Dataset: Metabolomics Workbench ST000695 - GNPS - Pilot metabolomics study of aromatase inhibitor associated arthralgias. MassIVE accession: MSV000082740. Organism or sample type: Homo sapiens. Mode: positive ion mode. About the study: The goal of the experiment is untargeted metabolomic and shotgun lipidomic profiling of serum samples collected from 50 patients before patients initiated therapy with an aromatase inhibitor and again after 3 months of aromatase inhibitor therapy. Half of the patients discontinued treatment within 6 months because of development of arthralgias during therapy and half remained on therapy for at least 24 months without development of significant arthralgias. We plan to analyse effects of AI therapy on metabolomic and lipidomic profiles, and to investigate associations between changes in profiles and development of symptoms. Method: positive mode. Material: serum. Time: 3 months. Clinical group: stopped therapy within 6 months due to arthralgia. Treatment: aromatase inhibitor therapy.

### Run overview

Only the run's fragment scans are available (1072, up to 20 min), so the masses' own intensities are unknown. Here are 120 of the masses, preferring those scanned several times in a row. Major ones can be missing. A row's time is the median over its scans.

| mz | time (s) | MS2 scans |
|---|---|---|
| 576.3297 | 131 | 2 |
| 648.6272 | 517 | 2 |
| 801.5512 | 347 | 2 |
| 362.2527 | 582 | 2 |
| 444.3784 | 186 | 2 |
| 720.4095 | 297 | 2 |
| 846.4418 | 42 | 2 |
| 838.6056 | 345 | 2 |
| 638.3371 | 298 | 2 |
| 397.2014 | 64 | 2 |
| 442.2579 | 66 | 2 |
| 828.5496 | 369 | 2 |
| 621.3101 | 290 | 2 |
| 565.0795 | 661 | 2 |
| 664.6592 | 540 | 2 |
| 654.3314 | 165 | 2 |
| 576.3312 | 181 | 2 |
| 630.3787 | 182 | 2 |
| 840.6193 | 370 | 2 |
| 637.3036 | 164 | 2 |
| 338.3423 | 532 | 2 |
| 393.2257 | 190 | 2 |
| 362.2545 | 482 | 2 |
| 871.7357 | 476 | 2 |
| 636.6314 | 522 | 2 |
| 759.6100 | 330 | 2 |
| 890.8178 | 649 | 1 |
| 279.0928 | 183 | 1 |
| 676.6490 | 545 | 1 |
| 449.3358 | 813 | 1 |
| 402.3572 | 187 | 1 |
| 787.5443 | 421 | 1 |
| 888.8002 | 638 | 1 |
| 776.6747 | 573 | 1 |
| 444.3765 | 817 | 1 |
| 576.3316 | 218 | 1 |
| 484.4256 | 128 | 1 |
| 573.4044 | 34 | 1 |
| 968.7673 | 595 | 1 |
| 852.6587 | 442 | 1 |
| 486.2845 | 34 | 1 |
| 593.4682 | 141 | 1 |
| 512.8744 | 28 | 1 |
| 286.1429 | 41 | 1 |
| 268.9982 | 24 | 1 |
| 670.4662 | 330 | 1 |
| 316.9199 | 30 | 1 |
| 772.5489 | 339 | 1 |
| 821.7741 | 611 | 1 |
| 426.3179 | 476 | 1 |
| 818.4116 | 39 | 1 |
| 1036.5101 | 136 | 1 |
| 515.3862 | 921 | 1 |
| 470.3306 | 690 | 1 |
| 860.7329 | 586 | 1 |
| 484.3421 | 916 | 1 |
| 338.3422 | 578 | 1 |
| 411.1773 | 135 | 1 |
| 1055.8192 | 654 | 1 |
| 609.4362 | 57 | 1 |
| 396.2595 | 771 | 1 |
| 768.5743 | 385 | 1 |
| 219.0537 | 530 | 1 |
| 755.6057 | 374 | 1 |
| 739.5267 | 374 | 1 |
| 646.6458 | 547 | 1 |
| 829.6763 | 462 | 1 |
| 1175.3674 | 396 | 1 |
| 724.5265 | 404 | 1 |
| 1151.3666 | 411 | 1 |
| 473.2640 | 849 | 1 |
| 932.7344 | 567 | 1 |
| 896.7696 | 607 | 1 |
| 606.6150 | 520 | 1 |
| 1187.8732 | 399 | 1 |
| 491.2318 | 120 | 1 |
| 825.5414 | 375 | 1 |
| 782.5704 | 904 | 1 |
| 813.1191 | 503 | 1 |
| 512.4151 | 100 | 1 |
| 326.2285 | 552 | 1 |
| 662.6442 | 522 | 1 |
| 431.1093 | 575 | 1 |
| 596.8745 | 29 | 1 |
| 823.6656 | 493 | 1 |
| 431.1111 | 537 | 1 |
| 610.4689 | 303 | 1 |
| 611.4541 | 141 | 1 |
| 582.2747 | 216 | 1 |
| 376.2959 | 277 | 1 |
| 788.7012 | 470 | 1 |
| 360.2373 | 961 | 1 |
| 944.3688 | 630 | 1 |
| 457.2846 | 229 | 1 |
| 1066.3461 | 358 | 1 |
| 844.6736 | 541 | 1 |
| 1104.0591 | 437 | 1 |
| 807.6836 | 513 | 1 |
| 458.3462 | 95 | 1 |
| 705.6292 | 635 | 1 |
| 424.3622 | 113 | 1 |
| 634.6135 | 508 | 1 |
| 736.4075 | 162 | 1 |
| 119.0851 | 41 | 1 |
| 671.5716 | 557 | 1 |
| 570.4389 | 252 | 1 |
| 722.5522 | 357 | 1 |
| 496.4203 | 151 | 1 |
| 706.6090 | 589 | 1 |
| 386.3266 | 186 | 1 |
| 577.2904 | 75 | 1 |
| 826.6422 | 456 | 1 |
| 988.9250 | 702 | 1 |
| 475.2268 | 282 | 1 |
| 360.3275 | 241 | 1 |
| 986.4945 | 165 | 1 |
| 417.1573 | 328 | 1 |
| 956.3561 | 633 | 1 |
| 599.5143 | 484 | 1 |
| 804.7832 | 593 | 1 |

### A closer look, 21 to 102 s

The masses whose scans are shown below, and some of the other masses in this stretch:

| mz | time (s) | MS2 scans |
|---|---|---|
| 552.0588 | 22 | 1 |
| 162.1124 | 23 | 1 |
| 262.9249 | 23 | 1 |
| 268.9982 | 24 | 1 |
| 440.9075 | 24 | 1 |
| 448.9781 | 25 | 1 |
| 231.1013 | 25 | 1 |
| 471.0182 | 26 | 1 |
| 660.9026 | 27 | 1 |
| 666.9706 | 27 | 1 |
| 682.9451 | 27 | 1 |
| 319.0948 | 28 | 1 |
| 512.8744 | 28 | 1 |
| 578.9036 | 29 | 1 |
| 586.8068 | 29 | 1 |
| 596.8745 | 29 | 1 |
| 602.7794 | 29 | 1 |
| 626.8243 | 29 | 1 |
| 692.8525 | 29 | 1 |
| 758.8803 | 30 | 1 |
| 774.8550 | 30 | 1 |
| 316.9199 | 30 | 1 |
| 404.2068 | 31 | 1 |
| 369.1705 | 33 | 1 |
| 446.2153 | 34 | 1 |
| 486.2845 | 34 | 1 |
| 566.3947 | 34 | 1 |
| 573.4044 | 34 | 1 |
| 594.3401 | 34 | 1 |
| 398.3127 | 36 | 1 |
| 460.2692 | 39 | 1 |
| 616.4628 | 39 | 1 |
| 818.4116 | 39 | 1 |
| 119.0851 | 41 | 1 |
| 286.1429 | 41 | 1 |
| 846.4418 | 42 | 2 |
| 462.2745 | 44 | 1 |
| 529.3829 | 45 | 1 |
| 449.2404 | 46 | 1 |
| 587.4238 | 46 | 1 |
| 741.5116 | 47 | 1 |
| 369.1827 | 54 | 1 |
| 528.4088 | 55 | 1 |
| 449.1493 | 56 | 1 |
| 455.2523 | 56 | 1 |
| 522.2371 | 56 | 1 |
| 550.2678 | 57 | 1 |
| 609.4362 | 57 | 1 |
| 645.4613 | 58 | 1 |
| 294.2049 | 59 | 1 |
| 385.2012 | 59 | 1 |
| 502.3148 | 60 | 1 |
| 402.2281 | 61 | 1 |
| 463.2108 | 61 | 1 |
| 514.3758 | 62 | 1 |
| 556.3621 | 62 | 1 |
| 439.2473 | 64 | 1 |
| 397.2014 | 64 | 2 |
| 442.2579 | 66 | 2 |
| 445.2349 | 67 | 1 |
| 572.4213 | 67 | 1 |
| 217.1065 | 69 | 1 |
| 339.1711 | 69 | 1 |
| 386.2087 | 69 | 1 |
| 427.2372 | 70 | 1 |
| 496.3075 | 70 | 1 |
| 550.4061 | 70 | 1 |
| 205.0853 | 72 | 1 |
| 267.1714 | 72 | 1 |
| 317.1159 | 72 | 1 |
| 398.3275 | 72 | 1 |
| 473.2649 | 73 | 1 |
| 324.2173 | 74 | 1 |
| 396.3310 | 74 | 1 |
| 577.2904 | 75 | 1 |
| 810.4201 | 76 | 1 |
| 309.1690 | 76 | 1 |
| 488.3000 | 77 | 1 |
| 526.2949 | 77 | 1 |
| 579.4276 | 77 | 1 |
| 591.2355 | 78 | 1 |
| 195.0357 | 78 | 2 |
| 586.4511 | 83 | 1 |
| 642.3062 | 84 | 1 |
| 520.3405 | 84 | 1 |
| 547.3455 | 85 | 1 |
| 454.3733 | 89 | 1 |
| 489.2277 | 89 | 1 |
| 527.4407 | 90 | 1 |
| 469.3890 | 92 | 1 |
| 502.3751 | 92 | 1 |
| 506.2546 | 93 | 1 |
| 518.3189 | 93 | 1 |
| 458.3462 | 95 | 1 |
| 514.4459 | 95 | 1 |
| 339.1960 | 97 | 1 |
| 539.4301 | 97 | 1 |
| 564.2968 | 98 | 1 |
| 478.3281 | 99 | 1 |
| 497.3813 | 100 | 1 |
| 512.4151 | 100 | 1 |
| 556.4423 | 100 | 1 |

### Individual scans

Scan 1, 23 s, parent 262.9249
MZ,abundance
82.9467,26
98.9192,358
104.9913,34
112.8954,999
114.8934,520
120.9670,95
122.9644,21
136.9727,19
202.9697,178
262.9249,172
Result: Reads as inorganic or metal-containing ion.

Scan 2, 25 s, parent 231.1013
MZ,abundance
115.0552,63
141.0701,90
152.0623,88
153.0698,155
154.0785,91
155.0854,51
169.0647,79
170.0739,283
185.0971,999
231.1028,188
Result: Ion C14H15O3+, likely [M+H]+ of C14H14O3; structure open.
Peaks: 231.1028 C14H15O3+ (precursor) | 185.0971 C13H13O+ (loss of CH2O2) | 170.0739 C12H10O+• | 169.0647 C12H9O+ (loss of C2H6O2) | 155.0854 C12H11+ (loss of C2H4O3) | 153.0698 C12H9+ (loss of C2H6O3) | 141.0701 C11H9+ (loss of C3H6O3) | 115.0552 C9H7+

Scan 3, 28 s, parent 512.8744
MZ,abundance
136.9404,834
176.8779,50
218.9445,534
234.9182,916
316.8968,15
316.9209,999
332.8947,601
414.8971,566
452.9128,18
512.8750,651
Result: Reads as inorganic or metal-containing ion.

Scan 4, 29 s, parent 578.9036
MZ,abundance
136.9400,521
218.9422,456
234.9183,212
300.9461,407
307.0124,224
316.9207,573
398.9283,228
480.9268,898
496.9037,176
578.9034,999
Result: Reads as inorganic or metal-containing ion.

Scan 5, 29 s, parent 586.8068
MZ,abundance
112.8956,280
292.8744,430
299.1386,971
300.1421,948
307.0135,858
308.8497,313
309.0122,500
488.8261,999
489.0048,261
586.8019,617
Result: Reads as inorganic or metal-containing ion.

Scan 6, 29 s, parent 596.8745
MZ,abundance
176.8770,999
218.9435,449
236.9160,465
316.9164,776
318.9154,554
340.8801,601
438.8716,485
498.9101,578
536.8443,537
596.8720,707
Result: Reads as inorganic or metal-containing ion. A better scan would help confirm this.

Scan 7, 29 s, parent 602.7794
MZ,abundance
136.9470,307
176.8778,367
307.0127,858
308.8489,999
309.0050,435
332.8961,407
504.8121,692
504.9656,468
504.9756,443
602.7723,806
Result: Reads as inorganic or metal-containing ion.

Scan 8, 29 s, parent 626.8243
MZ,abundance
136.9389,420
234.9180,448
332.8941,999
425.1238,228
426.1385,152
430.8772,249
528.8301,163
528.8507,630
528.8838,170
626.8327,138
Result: Reads as inorganic or metal-containing ion.

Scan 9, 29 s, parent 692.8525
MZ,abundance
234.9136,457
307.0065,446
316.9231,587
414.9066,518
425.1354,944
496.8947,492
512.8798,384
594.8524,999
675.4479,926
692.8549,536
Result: Reads as inorganic or metal-containing ion.

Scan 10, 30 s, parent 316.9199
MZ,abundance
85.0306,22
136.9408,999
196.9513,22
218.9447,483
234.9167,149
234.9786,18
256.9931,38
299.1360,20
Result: Probably not a sample metabolite as such: salt cluster ion, C4H9O8PNaK2+.

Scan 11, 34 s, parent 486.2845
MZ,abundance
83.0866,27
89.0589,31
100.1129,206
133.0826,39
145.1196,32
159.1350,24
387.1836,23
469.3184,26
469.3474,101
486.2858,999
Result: Small ions: 100.1129 C6H14N+, 89.0589 C4H9O2+, 83.0866 C6H11+. No confident formula. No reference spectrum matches.

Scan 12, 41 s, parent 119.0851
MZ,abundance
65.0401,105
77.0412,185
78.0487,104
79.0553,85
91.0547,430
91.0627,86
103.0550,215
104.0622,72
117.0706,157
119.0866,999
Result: The ion is C9H11+.
Peaks: 119.0866 C9H11+ (precursor) | 104.0622 C8H8+• | 103.0550 C8H7+ (loss of CH4) | 91.0547 C7H7+ (loss of C2H4) | 79.0553 C6H7+ (loss of C3H4)

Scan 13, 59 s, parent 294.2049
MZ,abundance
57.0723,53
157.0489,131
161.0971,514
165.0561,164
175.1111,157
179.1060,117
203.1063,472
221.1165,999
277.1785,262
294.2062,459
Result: The ion is C17H28NO3+. A better scan would help confirm this.
Peaks: 294.2062 C17H28NO3+ (precursor) | 221.1165 C13H17O3+ (loss of C4H11N) | 179.1060 C11H15O2+ | 175.1111 C12H15O+ | 161.0971 C11H13O+

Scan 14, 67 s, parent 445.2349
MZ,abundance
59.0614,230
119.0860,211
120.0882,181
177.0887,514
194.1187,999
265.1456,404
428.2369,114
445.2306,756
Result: Small ions: 119.0860 C9H11+, 59.0614 C2H7N2+. No confident formula. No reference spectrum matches.

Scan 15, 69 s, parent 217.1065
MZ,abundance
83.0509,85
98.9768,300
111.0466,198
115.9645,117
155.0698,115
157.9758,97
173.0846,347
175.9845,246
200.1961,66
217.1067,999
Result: Ion formula probably C10H17O5+. Possibly formed in the source.

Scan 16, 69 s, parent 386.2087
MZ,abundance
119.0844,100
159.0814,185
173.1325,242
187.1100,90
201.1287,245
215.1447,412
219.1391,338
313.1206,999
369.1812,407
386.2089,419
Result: Small ions: 173.1325 C13H17+. Ranked ion formulas (unconfirmed): C21H28N3O4+ 0.39; C24H29NNaO2+ 0.21. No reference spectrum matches.

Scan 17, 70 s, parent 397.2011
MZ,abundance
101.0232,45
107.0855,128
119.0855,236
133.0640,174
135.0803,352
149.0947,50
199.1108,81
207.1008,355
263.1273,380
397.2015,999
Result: Ion formula probably C24H29O5+.
Peaks: 397.2015 C24H29O5+ (precursor) | 263.1273 C15H19O4+ | 207.1008 C12H15O3+ | 135.0803 C9H11O+ | 119.0855 C9H11+ | 107.0855 C8H11+ | 101.0232 C4H5O3+
Possible structures for C24H30O6 [M+H-H2O]+ (probability): Dimethyldibenzylidene sorbitol, Cc1ccc(C2OC3COC(c4ccc(C)c(C)c4)OC3C(C(O)CO)O2)cc1C (10%) | Cc1cc(C)cc(C2OC3COC(c4cc(C)cc(C)c4)OC3C(C(O)CO)O2)c1 (3%) | something else (87%)

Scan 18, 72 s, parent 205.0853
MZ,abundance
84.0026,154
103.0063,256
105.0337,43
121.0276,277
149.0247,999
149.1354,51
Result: Ion formula probably C12H13O3+. Possibly formed in the source.
Peaks: 149.0247 C8H5O3+ (loss of C4H8) | 105.0337 C7H5O+

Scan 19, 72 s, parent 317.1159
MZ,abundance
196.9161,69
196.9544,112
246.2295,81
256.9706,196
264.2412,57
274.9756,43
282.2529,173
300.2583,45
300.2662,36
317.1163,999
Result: No confident formula. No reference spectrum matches.

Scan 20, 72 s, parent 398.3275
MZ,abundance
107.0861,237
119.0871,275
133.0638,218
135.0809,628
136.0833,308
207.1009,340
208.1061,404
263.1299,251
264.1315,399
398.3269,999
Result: Ion formula probably C23H44NO4+.

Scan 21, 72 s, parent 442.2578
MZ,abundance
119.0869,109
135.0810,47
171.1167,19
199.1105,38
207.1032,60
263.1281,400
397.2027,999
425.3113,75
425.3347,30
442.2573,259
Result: Ion formula probably C26H36NO5+. This ion alone may not settle the call.
Peaks: 442.2573 C26H36NO5+ (precursor) | 397.2027 C24H29O5+ (loss of C2H7N) | 263.1281 C15H19O4+ | 207.1032 C12H15O3+ | 135.0810 C9H11O+

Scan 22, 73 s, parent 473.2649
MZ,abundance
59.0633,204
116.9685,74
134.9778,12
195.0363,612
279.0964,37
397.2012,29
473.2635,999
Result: Ion formula probably C22H43NaO7P+. This ion alone may not settle the call.

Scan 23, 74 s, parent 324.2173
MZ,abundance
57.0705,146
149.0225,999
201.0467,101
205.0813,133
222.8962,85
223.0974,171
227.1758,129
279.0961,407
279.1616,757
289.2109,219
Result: Precursor loses C2H7N to 279.1616. Small ions: 57.0705 C4H9+. No confident formula. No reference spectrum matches.

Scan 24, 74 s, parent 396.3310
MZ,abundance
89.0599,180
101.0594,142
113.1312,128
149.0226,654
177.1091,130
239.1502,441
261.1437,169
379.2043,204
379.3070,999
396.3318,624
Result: Precursor loses NH3 to 379.3070. Small ions: 89.0599 C4H9O2+. No confident formula. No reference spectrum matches.

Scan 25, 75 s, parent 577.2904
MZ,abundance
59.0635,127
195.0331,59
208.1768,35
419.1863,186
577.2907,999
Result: Ion formula probably C29H47NaO8P+. This ion alone may not settle the call.
Peaks: 577.2907 C29H47NaO8P+ (precursor) | 419.1863 C19H32O8P+

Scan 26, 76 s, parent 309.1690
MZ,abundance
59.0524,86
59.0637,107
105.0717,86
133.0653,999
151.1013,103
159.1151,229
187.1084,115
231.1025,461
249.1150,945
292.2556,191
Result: Ion formula probably C17H25O5+. A better scan would help confirm this.

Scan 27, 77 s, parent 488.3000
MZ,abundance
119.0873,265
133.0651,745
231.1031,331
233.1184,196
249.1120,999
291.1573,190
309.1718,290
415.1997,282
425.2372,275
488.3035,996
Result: Ion formula probably C28H42NO6+.
Peaks: 488.3035 C28H42NO6+ (precursor) | 309.1718 C17H25O5+ | 249.1120 C14H17O4+ | 233.1184 C14H17O3+ | 231.1031 C14H15O3+ | 133.0651 C9H9O+

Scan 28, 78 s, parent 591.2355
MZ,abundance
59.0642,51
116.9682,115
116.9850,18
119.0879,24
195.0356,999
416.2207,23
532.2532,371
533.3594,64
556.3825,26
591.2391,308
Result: Ion C33H36FN2O5S+; neutral C33H35FN2O5S, RDBE 17; structure open.
Peaks: 591.2391 C33H36FN2O5S+ (precursor) | 532.2532 C32H35FNO5+ (loss of CHNS) | 116.9682 C3FNOS+•

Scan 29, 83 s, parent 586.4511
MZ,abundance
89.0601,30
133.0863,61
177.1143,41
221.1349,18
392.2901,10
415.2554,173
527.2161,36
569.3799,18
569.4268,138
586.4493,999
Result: Precursor loses NH3 to 569.4268. Small ions: 89.0601 C4H9O2+. No confident formula. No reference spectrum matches.

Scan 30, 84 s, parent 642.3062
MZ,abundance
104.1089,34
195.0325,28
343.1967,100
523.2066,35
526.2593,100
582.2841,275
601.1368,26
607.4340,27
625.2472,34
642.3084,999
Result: [2M+NH4]+ of C19H20O4; probably Benzyl butyl phthalate, CCCCOC(=O)c1ccccc1C(=O)OCc1ccccc1 or a near isomer. This ion alone may not settle the call.
Peaks: 642.3084 C38H44NO8+ (precursor) | 582.2841 C36H40NO6+ (loss of C2H4O2) | 526.2593 C33H36NO5+

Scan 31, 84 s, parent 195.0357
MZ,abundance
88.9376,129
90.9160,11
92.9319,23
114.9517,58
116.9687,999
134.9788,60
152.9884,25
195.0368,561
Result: Reads as inorganic or metal-containing ion.

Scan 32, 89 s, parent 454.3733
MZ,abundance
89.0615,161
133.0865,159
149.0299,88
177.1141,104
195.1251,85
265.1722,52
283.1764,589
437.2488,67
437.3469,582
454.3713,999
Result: Precursor loses NH3 to 437.3469. Small ions: 133.0865 C6H13O3+. No confident formula. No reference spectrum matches.

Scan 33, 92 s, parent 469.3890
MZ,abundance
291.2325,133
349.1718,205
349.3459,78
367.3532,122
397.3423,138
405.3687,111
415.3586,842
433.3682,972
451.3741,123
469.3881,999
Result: Precursor loses 2 H2O to 433.3682, 3 H2O to 415.3586. Ranked ion formulas (unconfirmed): C28H53O5+ 0.48. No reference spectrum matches.

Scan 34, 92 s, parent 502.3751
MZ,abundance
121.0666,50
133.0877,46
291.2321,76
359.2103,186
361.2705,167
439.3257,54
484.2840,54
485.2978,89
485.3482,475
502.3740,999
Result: Ion formula probably C27H52NO7+. A better scan would help confirm this.

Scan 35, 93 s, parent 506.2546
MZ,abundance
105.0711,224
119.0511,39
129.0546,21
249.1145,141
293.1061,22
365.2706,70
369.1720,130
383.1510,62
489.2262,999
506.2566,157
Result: Ion formula probably C30H36NO6+.
Peaks: 506.2566 C30H36NO6+ (precursor) | 489.2262 C30H33O6+ (loss of NH3) | 383.1510 C22H23O6+ | 369.1720 C22H25O5+ | 249.1145 C17H15NO+• | 105.0711 C8H9+

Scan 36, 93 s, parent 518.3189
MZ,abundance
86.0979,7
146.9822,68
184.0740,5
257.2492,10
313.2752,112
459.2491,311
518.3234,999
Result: Tentatively the lipid LPC 16:0 (C24H50NO7P, [M+Na]+).
Peaks: 518.3234 C24H50NNaO7P+ (precursor) | 459.2491 C21H41NaO7P+ (loss of C3H9N) | 313.2752 C19H37O3+ | 146.9822 C2H5NaO4P+

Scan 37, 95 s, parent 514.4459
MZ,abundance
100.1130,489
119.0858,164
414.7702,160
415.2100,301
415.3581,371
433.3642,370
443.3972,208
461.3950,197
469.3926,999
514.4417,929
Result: Ion formula probably C30H60NO5+.
Peaks: 469.3926 C28H53O5+ (loss of C2H7N) | 415.3581 C28H47O2+ | 119.0858 C9H11+

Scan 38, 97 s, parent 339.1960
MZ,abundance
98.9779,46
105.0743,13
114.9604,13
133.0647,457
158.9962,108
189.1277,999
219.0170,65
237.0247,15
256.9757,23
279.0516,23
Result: Ranked ion formulas (unconfirmed): C22H27O3+ 0.83. If C22H27O3+: assigned product ions: 189.1277 C13H17O+, 133.0647 C9H9O+. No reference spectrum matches.

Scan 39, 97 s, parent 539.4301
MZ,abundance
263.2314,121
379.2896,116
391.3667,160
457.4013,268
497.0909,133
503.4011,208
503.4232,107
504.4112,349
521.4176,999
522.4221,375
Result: Ion formula probably C32H59O6+. A better scan would help confirm this.

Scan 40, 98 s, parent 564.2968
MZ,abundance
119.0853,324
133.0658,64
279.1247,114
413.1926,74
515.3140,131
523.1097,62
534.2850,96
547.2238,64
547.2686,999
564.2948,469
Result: Ion formula probably C33H42NO7+.
Peaks: 564.2948 C33H42NO7+ (precursor) | 547.2686 C33H39O7+ (loss of NH3) | 534.2850 C32H40NO6+ (loss of CH2O) | 279.1247 C15H19O5+ | 133.0658 C9H9O+ | 119.0853 C9H11+

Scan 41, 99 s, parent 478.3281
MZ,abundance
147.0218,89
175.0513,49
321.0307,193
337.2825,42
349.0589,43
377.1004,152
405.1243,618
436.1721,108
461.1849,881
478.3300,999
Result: The ion is C24H49NO6P+. This ion alone may not settle the call. Some main peaks are unassigned, so the spectrum may be mixed.

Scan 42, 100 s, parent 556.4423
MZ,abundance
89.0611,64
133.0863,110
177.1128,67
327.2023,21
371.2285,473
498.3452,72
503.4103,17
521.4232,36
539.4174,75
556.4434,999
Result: [M+NH4]+ of C28H58O9; a weak lead is Octaethylene glycol monododecyl ether, CCCCCCCCCCCCOCCOCCOCCOCCOCCOCCOCCOCCO or something close to it.
Peaks: 556.4434 C28H62NO9+ (precursor) | 539.4174 C28H59O9+ (loss of NH3) | 371.2285 C16H35O9+ | 327.2023 C14H31O8+ | 177.1128 C8H17O4+ | 133.0863 C6H13O3+

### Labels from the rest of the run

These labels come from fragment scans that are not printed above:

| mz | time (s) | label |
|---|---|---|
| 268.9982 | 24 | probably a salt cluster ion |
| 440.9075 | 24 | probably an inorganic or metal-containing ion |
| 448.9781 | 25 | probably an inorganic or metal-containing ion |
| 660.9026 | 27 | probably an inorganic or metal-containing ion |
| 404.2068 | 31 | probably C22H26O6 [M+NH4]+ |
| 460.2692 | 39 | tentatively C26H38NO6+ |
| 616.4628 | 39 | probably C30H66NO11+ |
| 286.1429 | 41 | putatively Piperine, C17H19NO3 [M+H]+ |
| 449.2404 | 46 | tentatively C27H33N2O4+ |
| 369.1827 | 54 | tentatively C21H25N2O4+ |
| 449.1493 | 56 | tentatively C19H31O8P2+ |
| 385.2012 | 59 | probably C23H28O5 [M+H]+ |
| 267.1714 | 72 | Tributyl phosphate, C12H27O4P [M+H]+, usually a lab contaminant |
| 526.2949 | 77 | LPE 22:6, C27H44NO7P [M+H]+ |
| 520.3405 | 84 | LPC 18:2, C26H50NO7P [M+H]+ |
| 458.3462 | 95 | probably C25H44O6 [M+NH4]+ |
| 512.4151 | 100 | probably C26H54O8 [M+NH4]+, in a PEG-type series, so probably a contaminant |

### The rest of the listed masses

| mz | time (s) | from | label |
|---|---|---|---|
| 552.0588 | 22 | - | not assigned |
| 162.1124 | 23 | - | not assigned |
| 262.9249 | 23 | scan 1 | probably an inorganic or metal-containing ion |
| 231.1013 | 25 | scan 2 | probably C14H14O3 [M+H]+ |
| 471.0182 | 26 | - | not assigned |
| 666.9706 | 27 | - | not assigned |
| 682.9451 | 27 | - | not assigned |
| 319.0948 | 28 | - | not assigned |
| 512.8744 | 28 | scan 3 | probably an inorganic or metal-containing ion |
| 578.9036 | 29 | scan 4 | probably an inorganic or metal-containing ion |
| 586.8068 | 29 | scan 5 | probably an inorganic or metal-containing ion |
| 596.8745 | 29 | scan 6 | probably an inorganic or metal-containing ion |
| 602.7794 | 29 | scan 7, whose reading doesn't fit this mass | not assigned |
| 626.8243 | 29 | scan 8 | probably an inorganic or metal-containing ion |
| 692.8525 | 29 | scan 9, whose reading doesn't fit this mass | not assigned |
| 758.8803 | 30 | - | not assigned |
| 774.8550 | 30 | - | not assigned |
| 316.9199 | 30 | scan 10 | probably a salt cluster ion |
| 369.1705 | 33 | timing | probably [M+H-H2O]+ of the molecule that gives 404.2068 (C22H26O6) |
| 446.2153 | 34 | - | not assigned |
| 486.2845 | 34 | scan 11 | not assigned |
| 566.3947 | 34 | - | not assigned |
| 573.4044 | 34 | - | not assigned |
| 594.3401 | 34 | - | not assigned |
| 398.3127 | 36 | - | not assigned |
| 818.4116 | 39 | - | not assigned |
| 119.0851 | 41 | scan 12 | C9H11+ |
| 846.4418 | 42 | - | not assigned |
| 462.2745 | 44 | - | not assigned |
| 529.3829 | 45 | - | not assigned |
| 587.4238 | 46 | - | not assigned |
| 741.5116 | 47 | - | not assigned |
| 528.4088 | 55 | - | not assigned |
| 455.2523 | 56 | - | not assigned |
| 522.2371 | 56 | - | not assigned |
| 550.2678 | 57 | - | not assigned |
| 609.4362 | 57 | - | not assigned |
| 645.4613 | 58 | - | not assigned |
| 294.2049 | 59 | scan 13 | probably C17H28NO3+ |
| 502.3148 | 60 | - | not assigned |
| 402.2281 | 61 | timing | probably [M+NH4]+ of the molecule that gives 385.2012 (C23H28O5) |
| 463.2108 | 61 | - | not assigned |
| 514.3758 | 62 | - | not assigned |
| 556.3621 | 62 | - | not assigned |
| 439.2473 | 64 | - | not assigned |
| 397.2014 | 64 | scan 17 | tentatively C24H29O5+ |
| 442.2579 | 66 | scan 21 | tentatively C26H36NO5+ |
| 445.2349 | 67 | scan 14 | not assigned |
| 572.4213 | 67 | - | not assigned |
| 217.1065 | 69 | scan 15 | tentatively C10H17O5+ |
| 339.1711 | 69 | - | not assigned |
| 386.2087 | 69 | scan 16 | not assigned |
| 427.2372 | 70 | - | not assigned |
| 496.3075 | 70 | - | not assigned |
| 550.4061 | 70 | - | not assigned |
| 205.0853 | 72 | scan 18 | tentatively C12H13O3+ |
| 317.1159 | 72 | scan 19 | not assigned |
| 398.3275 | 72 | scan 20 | tentatively C23H44NO4+ |
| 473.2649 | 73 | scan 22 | tentatively C22H43NaO7P+ |
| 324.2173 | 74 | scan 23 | not assigned |
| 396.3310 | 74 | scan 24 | not assigned |
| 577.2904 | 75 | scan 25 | tentatively C29H47NaO8P+ |
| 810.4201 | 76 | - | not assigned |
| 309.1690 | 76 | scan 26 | tentatively C17H25O5+ |
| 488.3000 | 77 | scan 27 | tentatively C28H42NO6+ |
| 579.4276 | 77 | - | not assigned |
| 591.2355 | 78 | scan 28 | C33H36FN2O5S+ |
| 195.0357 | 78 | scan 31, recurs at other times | probably an inorganic or metal-containing ion (perhaps background, or a peak's tail) |
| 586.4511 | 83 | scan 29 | not assigned |
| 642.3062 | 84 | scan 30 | likely Benzyl butyl phthalate or an isomer, C19H20O4 [2M+NH4]+, usually a lab contaminant |
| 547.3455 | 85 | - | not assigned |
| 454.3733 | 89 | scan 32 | not assigned |
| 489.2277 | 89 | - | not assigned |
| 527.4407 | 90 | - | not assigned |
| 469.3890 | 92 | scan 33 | not assigned |
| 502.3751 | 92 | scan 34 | tentatively C27H52NO7+ |
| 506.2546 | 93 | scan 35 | tentatively C30H36NO6+ |
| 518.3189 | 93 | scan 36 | tentatively LPC 16:0, C24H50NO7P [M+Na]+ |
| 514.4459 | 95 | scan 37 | tentatively C30H60NO5+ |
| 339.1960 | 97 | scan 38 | not assigned |
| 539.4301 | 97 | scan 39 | tentatively C32H59O6+ |
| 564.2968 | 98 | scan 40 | tentatively C33H42NO7+ |
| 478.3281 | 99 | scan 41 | probably C24H49NO6P+ (the spectrum may be mixed) |
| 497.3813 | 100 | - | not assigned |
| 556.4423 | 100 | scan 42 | tentatively Octaethylene glycol monododecyl ether or an isomer, C28H58O9 [M+NH4]+, usually a lab contaminant |

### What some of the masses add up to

- At 31 s, 2 masses probably come from one molecule, C22H26O6: 404.2068 [M+NH4]+ and 369.1705 [M+H-H2O]+.
- At 59 s, 2 masses probably come from one molecule, C23H28O5: 385.2012 [M+H]+ and 402.2281 [M+NH4]+.